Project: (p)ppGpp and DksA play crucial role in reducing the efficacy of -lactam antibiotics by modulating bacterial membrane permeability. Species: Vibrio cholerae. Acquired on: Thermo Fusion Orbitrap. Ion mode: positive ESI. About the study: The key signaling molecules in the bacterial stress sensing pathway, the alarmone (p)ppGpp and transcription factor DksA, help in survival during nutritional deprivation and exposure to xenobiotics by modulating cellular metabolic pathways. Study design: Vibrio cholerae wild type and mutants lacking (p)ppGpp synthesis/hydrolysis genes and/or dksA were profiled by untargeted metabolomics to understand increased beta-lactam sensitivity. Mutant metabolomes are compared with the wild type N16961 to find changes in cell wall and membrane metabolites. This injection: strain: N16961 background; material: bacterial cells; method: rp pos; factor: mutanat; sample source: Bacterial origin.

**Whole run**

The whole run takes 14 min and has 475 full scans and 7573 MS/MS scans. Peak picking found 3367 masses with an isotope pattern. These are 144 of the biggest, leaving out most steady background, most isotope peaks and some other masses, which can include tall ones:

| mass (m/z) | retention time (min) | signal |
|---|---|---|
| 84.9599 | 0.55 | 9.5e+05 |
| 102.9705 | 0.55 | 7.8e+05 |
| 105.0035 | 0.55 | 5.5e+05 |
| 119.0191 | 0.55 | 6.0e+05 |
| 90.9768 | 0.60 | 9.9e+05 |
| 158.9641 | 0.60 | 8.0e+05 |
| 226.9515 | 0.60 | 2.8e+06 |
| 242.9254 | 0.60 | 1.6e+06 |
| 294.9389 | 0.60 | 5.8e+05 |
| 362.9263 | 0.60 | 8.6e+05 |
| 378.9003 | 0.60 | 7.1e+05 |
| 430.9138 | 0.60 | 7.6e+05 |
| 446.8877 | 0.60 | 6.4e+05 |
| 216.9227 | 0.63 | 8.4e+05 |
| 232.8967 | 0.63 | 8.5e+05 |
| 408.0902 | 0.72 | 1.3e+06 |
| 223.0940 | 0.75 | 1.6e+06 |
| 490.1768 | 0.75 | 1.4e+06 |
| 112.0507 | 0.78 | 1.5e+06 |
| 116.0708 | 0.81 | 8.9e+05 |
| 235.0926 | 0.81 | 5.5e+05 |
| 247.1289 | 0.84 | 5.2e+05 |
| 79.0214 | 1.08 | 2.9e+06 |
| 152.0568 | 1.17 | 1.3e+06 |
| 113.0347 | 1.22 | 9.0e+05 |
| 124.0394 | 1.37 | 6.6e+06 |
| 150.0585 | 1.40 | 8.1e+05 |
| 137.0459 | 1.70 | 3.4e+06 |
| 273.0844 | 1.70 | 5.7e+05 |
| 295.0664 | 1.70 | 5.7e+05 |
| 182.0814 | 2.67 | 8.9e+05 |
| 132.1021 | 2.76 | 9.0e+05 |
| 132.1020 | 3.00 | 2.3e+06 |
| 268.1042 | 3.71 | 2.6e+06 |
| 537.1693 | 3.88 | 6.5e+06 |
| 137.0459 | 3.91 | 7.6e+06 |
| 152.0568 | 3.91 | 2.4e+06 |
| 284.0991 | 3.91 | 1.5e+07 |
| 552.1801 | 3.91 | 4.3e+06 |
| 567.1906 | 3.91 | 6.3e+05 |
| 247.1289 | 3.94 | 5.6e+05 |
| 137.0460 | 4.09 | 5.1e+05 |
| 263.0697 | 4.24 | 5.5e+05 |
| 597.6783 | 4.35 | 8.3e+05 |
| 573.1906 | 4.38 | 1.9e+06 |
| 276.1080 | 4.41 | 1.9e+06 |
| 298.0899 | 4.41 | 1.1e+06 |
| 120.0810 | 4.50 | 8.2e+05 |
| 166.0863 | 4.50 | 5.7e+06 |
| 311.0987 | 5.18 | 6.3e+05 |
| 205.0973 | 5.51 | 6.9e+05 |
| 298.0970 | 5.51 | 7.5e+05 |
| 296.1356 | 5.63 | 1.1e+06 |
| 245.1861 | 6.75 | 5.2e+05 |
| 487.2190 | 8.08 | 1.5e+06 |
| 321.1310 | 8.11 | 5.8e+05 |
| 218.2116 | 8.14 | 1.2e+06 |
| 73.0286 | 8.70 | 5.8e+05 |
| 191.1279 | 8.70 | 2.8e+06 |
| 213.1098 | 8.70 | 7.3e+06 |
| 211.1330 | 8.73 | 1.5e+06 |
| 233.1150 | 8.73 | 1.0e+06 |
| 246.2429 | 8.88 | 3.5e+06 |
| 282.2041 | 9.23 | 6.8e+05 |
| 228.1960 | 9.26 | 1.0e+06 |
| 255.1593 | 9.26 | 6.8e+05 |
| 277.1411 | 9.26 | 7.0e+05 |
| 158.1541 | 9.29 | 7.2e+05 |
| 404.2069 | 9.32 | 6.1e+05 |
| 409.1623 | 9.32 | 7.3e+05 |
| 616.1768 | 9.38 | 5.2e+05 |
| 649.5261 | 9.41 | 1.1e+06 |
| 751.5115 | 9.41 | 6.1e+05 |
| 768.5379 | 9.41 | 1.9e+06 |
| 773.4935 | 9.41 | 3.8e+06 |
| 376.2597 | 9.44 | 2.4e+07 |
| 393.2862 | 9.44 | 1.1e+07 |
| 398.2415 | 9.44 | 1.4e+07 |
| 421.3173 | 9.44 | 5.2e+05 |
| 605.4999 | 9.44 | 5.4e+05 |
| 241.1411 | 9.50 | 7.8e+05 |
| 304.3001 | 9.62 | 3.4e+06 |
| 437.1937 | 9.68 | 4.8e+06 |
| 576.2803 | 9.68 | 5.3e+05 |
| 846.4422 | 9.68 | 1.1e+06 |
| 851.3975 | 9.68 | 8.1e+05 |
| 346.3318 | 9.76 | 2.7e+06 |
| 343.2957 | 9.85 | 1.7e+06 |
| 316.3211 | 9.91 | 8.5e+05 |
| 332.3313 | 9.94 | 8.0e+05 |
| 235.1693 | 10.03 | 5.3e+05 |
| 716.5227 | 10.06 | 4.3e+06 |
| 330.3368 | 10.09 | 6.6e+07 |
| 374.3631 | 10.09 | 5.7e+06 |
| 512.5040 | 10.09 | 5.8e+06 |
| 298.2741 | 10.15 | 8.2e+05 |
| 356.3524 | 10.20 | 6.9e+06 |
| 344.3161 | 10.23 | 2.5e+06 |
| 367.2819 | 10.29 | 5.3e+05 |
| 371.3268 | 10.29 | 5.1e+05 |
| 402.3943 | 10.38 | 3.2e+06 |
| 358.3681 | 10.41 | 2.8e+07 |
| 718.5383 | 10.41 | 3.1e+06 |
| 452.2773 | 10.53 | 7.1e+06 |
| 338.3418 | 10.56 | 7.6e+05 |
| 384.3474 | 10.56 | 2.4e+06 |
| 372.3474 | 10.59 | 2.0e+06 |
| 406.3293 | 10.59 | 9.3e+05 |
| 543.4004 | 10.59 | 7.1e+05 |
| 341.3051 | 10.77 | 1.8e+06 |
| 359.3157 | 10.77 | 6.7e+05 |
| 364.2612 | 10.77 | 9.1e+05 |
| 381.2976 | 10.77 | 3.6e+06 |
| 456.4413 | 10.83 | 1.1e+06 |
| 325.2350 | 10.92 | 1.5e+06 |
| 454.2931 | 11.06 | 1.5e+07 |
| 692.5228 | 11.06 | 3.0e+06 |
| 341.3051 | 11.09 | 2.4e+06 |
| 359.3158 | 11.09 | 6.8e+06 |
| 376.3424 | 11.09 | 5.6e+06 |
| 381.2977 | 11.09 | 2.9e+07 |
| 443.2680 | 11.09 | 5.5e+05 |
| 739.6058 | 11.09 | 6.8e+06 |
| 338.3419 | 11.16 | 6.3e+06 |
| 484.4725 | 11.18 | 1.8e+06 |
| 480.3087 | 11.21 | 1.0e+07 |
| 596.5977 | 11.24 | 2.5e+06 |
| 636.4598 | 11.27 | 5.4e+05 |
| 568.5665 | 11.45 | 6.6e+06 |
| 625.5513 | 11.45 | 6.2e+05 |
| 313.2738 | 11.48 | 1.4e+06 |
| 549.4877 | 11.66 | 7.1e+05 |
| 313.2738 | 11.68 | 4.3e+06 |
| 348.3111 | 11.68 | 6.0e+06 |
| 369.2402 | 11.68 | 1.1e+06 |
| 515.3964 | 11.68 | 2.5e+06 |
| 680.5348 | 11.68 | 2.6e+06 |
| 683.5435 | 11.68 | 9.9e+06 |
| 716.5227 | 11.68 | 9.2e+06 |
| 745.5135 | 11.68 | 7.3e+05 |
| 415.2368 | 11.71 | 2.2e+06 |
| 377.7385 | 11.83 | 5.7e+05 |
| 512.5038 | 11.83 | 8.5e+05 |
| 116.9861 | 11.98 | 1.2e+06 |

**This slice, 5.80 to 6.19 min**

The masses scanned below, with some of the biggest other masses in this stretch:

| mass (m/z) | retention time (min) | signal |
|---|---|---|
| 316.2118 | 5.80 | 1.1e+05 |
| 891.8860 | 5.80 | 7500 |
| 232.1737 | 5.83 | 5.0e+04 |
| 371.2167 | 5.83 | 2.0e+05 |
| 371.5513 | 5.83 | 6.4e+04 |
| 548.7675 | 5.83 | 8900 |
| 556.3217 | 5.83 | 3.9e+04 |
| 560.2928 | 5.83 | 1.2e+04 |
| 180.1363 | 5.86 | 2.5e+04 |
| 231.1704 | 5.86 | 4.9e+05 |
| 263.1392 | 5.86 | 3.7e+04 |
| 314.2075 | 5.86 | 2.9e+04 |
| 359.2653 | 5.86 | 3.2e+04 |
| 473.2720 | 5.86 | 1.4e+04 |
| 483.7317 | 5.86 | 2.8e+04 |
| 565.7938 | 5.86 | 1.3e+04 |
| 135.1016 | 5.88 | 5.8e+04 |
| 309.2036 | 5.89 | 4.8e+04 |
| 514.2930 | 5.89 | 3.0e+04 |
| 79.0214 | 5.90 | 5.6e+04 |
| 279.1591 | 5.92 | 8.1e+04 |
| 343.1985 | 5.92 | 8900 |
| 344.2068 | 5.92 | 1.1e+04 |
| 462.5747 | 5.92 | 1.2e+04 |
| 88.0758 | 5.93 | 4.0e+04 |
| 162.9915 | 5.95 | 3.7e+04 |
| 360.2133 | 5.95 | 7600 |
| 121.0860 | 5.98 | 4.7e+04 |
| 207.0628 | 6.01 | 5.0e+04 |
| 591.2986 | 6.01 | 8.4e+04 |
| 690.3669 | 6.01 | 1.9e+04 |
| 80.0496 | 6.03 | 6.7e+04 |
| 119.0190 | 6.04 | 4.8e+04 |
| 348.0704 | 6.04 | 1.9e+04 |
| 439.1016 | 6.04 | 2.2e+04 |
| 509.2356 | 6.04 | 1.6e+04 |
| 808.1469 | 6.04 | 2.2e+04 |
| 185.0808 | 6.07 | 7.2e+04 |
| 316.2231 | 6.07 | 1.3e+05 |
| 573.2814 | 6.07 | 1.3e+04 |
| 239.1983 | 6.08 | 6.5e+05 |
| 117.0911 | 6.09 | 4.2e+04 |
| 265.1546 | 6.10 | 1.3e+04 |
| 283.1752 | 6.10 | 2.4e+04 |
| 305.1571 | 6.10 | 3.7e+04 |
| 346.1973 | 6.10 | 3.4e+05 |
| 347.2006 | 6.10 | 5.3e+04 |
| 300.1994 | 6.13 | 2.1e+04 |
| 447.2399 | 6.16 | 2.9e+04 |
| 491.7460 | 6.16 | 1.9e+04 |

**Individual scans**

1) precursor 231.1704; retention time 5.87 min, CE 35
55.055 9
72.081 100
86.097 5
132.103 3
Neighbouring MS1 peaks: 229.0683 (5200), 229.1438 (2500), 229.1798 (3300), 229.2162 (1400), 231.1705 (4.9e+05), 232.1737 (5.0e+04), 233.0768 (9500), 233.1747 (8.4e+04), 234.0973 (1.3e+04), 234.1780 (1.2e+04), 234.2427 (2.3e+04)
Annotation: Ion C11H23N2O3+, likely [M+H]+ of C11H22N2O3; structure open. Confidence 1.00. Likely class: Carboxylic acids and derivatives.
Peak formulas, by exact mass: m/z 86.097 C5H12N+; m/z 72.081 C4H10N+; m/z 55.055 C4H7+
Structure candidates for C11H22N2O3 [M+H]+, most likely first: Valylleucine, CC(C)CC(NC(=O)C(N)C(C)C)C(=O)O 8%; ValylIsoleucine, CCC(C)C(NC(=O)C(N)C(C)C)C(=O)O 5%; none of these 87%

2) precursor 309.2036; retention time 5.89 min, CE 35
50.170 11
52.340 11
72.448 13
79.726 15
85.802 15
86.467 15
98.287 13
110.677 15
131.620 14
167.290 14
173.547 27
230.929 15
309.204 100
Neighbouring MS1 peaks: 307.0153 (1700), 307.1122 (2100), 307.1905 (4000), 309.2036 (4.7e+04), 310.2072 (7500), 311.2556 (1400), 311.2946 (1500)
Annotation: The ion is C16H30NaO4+. This ion alone may not settle the call. Some main peaks are unassigned, so the spectrum may be mixed.

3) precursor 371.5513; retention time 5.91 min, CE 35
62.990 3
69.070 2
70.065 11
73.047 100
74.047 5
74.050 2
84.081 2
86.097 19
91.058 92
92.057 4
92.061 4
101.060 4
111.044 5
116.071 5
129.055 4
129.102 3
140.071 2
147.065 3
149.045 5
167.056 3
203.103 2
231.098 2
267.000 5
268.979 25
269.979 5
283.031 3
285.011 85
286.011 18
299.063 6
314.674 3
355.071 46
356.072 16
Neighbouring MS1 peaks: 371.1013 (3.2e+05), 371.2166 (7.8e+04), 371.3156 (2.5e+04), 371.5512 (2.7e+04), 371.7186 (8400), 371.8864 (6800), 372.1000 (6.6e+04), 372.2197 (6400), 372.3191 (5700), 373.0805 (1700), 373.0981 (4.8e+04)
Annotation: Likely siloxane background ion. Confidence 0.95. The spectrum may be mixed.

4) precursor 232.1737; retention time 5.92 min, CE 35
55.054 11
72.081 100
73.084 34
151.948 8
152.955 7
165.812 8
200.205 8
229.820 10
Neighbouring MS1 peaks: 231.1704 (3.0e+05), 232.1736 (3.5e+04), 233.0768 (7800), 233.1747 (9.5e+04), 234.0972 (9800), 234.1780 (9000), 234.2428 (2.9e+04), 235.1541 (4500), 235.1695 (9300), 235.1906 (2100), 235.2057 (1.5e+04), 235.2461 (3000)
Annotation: Ion C11H23N2O3+, likely [M+H]+ of C11H22N2O3; structure open. Confidence 0.93. Likely class: Carboxylic acids and derivatives. The selected precursor is its M+1 isotope peak.

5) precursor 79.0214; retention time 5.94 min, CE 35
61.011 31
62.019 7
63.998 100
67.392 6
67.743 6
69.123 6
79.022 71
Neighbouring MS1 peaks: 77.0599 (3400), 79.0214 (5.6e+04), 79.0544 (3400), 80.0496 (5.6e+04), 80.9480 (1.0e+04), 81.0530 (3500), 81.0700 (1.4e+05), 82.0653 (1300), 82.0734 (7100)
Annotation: Dimethyl sulfoxide, C[S+](C)[O-]; C2H6OS, [M+H]+. No standard was run. Confidence 0.90.
Peak formulas, by exact mass: m/z 79.022 precursor; m/z 61.011 C2H5S+
Structure candidates for C2H6OS [M+H]+, most likely first: Dimethyl sulfoxide, C[S+](C)[O-] 90%; none of these 10%

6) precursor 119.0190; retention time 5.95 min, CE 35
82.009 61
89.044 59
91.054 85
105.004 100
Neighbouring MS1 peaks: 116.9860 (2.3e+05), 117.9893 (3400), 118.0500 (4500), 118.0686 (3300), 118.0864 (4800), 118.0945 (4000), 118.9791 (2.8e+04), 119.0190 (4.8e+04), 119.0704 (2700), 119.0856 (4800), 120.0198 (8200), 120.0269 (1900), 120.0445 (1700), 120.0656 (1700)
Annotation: Likely magnesium adduct ion: MgC2H7O4+. This scan alone may not settle the call. Confidence 0.73.

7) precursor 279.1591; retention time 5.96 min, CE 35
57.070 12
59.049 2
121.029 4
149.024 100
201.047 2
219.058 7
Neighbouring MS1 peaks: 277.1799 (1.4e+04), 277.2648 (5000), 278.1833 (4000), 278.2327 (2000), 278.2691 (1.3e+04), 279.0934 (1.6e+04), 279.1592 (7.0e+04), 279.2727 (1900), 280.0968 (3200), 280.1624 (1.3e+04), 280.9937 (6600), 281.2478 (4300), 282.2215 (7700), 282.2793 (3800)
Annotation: Likely Dibutyl phthalate, CCCCOC(=O)c1ccccc1C(=O)OCCCC or a close isomer (C16H22O4, [M+H]+). Confidence 0.82. Likely class: Benzene and substituted derivatives.
Peak formulas, by exact mass: m/z 149.024 C8H5O3+; m/z 57.070 C4H9+

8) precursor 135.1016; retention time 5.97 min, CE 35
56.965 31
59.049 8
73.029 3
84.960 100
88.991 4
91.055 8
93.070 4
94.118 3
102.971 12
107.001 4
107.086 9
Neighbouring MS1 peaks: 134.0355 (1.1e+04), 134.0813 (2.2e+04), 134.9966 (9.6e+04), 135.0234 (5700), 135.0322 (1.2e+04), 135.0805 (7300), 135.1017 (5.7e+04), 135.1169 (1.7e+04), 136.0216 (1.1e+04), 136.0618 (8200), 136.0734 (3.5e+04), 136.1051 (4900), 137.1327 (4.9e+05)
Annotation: Best ion formula, uncertain: C6H15O3+. Some main peaks are unassigned, so the spectrum may be mixed. The spectrum may be mixed.

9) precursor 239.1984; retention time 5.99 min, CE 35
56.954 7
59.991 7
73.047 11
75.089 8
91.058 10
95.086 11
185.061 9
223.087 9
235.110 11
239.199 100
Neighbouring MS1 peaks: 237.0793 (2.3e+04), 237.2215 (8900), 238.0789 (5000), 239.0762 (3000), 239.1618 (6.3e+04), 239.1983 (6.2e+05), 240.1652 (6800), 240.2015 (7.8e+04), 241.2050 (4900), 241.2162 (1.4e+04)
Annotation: Likely siloxane background ion. This scan alone may not settle the call. Confidence 0.93.

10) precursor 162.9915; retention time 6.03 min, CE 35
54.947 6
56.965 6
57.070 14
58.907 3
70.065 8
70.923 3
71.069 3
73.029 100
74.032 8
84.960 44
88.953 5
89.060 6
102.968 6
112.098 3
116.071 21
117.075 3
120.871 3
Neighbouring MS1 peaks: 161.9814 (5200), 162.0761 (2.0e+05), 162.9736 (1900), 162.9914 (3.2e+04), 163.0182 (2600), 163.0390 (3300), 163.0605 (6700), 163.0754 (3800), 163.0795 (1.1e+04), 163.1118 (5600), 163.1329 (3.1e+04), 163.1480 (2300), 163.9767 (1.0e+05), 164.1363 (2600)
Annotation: Unknown. The spectrum may be mixed.

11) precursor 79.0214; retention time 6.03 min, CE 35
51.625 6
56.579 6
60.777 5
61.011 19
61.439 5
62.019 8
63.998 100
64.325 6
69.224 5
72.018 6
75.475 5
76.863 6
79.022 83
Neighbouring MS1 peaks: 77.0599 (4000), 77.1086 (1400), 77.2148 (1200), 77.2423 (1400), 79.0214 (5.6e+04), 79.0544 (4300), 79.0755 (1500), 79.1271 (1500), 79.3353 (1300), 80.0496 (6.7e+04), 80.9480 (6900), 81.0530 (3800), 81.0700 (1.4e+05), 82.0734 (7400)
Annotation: Dimethyl sulfoxide, C[S+](C)[O-]; C2H6OS, [M+H]+. No standard was run. Confidence 0.90.
Peak formulas, by exact mass: m/z 79.022 precursor; m/z 61.011 C2H5S+
Structure candidates for C2H6OS [M+H]+, most likely first: Dimethyl sulfoxide, C[S+](C)[O-] 90%; none of these 10%

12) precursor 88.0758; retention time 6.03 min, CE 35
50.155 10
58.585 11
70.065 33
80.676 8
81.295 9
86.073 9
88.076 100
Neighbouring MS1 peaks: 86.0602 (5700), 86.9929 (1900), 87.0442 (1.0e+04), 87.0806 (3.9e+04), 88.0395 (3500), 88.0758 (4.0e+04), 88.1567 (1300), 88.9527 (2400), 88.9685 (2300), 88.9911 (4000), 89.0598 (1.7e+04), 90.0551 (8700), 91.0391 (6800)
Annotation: The ion is C4H10NO+. This scan alone may not settle the call.

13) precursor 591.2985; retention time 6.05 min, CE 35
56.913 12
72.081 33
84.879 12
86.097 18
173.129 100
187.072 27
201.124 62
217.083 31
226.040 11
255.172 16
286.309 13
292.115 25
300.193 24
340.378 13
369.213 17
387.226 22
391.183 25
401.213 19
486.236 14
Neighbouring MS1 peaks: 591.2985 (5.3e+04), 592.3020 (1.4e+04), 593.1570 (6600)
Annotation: Best ion formula, uncertain: C24H43N6O11+. Confidence 0.51.
Peak formulas, by exact mass: m/z 387.226 C17H31N4O6+; m/z 369.213 C16H33O9+; m/z 300.193 C14H26N3O4+; m/z 292.115 C10H18N3O7+; m/z 255.172 C13H23N2O3+; m/z 217.083 C8H13N2O5+; m/z 201.124 C9H17N2O3+; m/z 187.072 C7H11N2O4+; m/z 173.129 C8H17N2O2+; m/z 86.097 C5H12N+; m/z 72.081 C4H10N+

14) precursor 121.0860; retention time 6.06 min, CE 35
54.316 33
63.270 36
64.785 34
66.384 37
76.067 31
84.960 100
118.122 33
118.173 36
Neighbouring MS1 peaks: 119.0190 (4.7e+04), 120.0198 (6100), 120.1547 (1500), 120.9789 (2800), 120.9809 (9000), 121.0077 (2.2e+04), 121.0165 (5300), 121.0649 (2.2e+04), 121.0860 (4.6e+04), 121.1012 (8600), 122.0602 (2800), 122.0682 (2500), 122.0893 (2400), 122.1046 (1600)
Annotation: Ion C5H13O3+, likely [M+H]+ of C5H12O3; structure open. Some main peaks are unassigned, so the spectrum may be mixed. The spectrum may be mixed.

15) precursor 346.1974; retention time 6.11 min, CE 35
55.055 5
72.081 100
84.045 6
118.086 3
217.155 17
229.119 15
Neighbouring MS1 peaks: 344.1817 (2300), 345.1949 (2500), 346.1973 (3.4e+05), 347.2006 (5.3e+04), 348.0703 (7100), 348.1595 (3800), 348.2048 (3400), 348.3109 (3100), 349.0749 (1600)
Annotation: [M+H]+ of C15H27N3O6; a weak lead is Val-Glu-Val, CC(C)C(N)C(=O)NC(CCC(=O)O)C(=O)NC(C(=O)O)C(C)C or something close to it. Confidence 0.51. Likely class: Carboxylic acids and derivatives.
Peak formulas, by exact mass: m/z 229.119 C10H17N2O4+; m/z 217.155 C10H21N2O3+; m/z 84.045 C4H6NO+; m/z 72.081 C4H10N+; m/z 55.055 C4H7+

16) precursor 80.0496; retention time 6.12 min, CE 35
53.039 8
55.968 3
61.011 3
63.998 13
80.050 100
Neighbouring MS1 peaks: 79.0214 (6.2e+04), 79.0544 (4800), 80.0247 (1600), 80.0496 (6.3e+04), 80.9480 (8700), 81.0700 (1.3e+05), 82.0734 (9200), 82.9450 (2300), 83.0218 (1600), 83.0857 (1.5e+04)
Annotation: Best ion formula, uncertain: C5H6N+.

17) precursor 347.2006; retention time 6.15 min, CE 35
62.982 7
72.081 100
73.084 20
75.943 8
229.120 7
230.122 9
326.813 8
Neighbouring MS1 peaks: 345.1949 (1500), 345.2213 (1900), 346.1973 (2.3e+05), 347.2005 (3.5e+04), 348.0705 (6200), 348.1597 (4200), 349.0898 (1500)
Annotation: Ion C15H28N3O6+, likely [M+H]+ of C15H27N3O6; structure open. The selected precursor is its M+1 isotope peak. Confidence 0.92.

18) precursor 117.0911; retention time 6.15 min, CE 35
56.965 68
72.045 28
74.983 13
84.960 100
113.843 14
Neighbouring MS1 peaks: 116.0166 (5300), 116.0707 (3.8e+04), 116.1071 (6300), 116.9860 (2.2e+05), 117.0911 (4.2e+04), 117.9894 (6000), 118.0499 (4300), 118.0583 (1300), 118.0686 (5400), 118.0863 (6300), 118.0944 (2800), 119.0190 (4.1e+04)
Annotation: Ion C6H13O2+, likely [M+H]+ of C6H12O2; structure open. Some main peaks are unassigned, so the spectrum may be mixed. The spectrum may be mixed.

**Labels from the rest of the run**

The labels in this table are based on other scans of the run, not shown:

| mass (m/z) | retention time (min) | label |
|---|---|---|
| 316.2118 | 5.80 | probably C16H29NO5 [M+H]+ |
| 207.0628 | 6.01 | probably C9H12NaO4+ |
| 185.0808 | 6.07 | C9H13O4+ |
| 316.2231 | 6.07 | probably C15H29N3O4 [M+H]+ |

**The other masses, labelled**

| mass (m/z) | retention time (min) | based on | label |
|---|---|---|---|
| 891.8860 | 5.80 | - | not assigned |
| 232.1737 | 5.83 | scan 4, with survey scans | probably an isotope peak of 231.1704 |
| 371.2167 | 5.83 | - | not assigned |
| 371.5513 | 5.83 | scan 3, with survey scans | probably an isotope peak of 371.2167 |
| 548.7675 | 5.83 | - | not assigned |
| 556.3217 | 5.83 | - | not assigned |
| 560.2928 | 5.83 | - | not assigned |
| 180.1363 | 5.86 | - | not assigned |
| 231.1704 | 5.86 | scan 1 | probably C11H22N2O3 [M+H]+ |
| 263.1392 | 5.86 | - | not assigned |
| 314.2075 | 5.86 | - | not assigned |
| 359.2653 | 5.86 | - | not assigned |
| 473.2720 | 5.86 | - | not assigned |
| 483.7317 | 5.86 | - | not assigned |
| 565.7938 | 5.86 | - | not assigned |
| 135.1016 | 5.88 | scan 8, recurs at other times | tentatively C6H15O3+ (the spectrum may be mixed) (perhaps background, or a peak's tail) |
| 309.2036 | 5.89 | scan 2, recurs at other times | probably C16H30NaO4+ (the spectrum may be mixed) (perhaps background, or a peak's tail) |
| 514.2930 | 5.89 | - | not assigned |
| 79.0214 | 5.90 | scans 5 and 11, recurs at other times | Dimethyl sulfoxide, C2H6OS [M+H]+, usually a lab contaminant (perhaps background, or a peak's tail) |
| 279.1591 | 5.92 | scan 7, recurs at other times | likely Dibutyl phthalate or an isomer, C16H22O4 [M+H]+, usually a lab contaminant (perhaps background, or a peak's tail) |
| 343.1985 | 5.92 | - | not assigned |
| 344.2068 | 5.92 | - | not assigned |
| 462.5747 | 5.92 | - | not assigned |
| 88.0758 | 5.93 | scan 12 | probably C4H10NO+ |
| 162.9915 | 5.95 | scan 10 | not assigned |
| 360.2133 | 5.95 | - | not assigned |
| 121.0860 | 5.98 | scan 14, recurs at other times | probably C5H12O3 [M+H]+ (the spectrum may be mixed) (perhaps background, or a peak's tail) |
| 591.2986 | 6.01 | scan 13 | tentatively C24H43N6O11+ |
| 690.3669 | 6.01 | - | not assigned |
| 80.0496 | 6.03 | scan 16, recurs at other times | tentatively C5H6N+ (perhaps background, or a peak's tail) |
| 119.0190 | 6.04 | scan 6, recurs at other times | probably a magnesium adduct ion (perhaps background, or a peak's tail) |
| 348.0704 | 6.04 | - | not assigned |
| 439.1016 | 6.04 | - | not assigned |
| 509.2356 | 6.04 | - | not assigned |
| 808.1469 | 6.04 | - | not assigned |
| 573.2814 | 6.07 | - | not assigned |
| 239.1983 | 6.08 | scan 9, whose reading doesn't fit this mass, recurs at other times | not assigned (perhaps background, or a peak's tail) |
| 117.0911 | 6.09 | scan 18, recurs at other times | probably C6H12O2 [M+H]+ (the spectrum may be mixed) (perhaps background, or a peak's tail) |
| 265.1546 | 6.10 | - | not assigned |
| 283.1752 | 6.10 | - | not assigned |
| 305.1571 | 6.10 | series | likely an ethoxylated polymer, one of a series with steps of C2H4O |
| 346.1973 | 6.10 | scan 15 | tentatively Val-Glu-Val or an isomer, C15H27N3O6 [M+H]+ |
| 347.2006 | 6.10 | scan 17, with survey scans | probably an isotope peak of 346.1973 |
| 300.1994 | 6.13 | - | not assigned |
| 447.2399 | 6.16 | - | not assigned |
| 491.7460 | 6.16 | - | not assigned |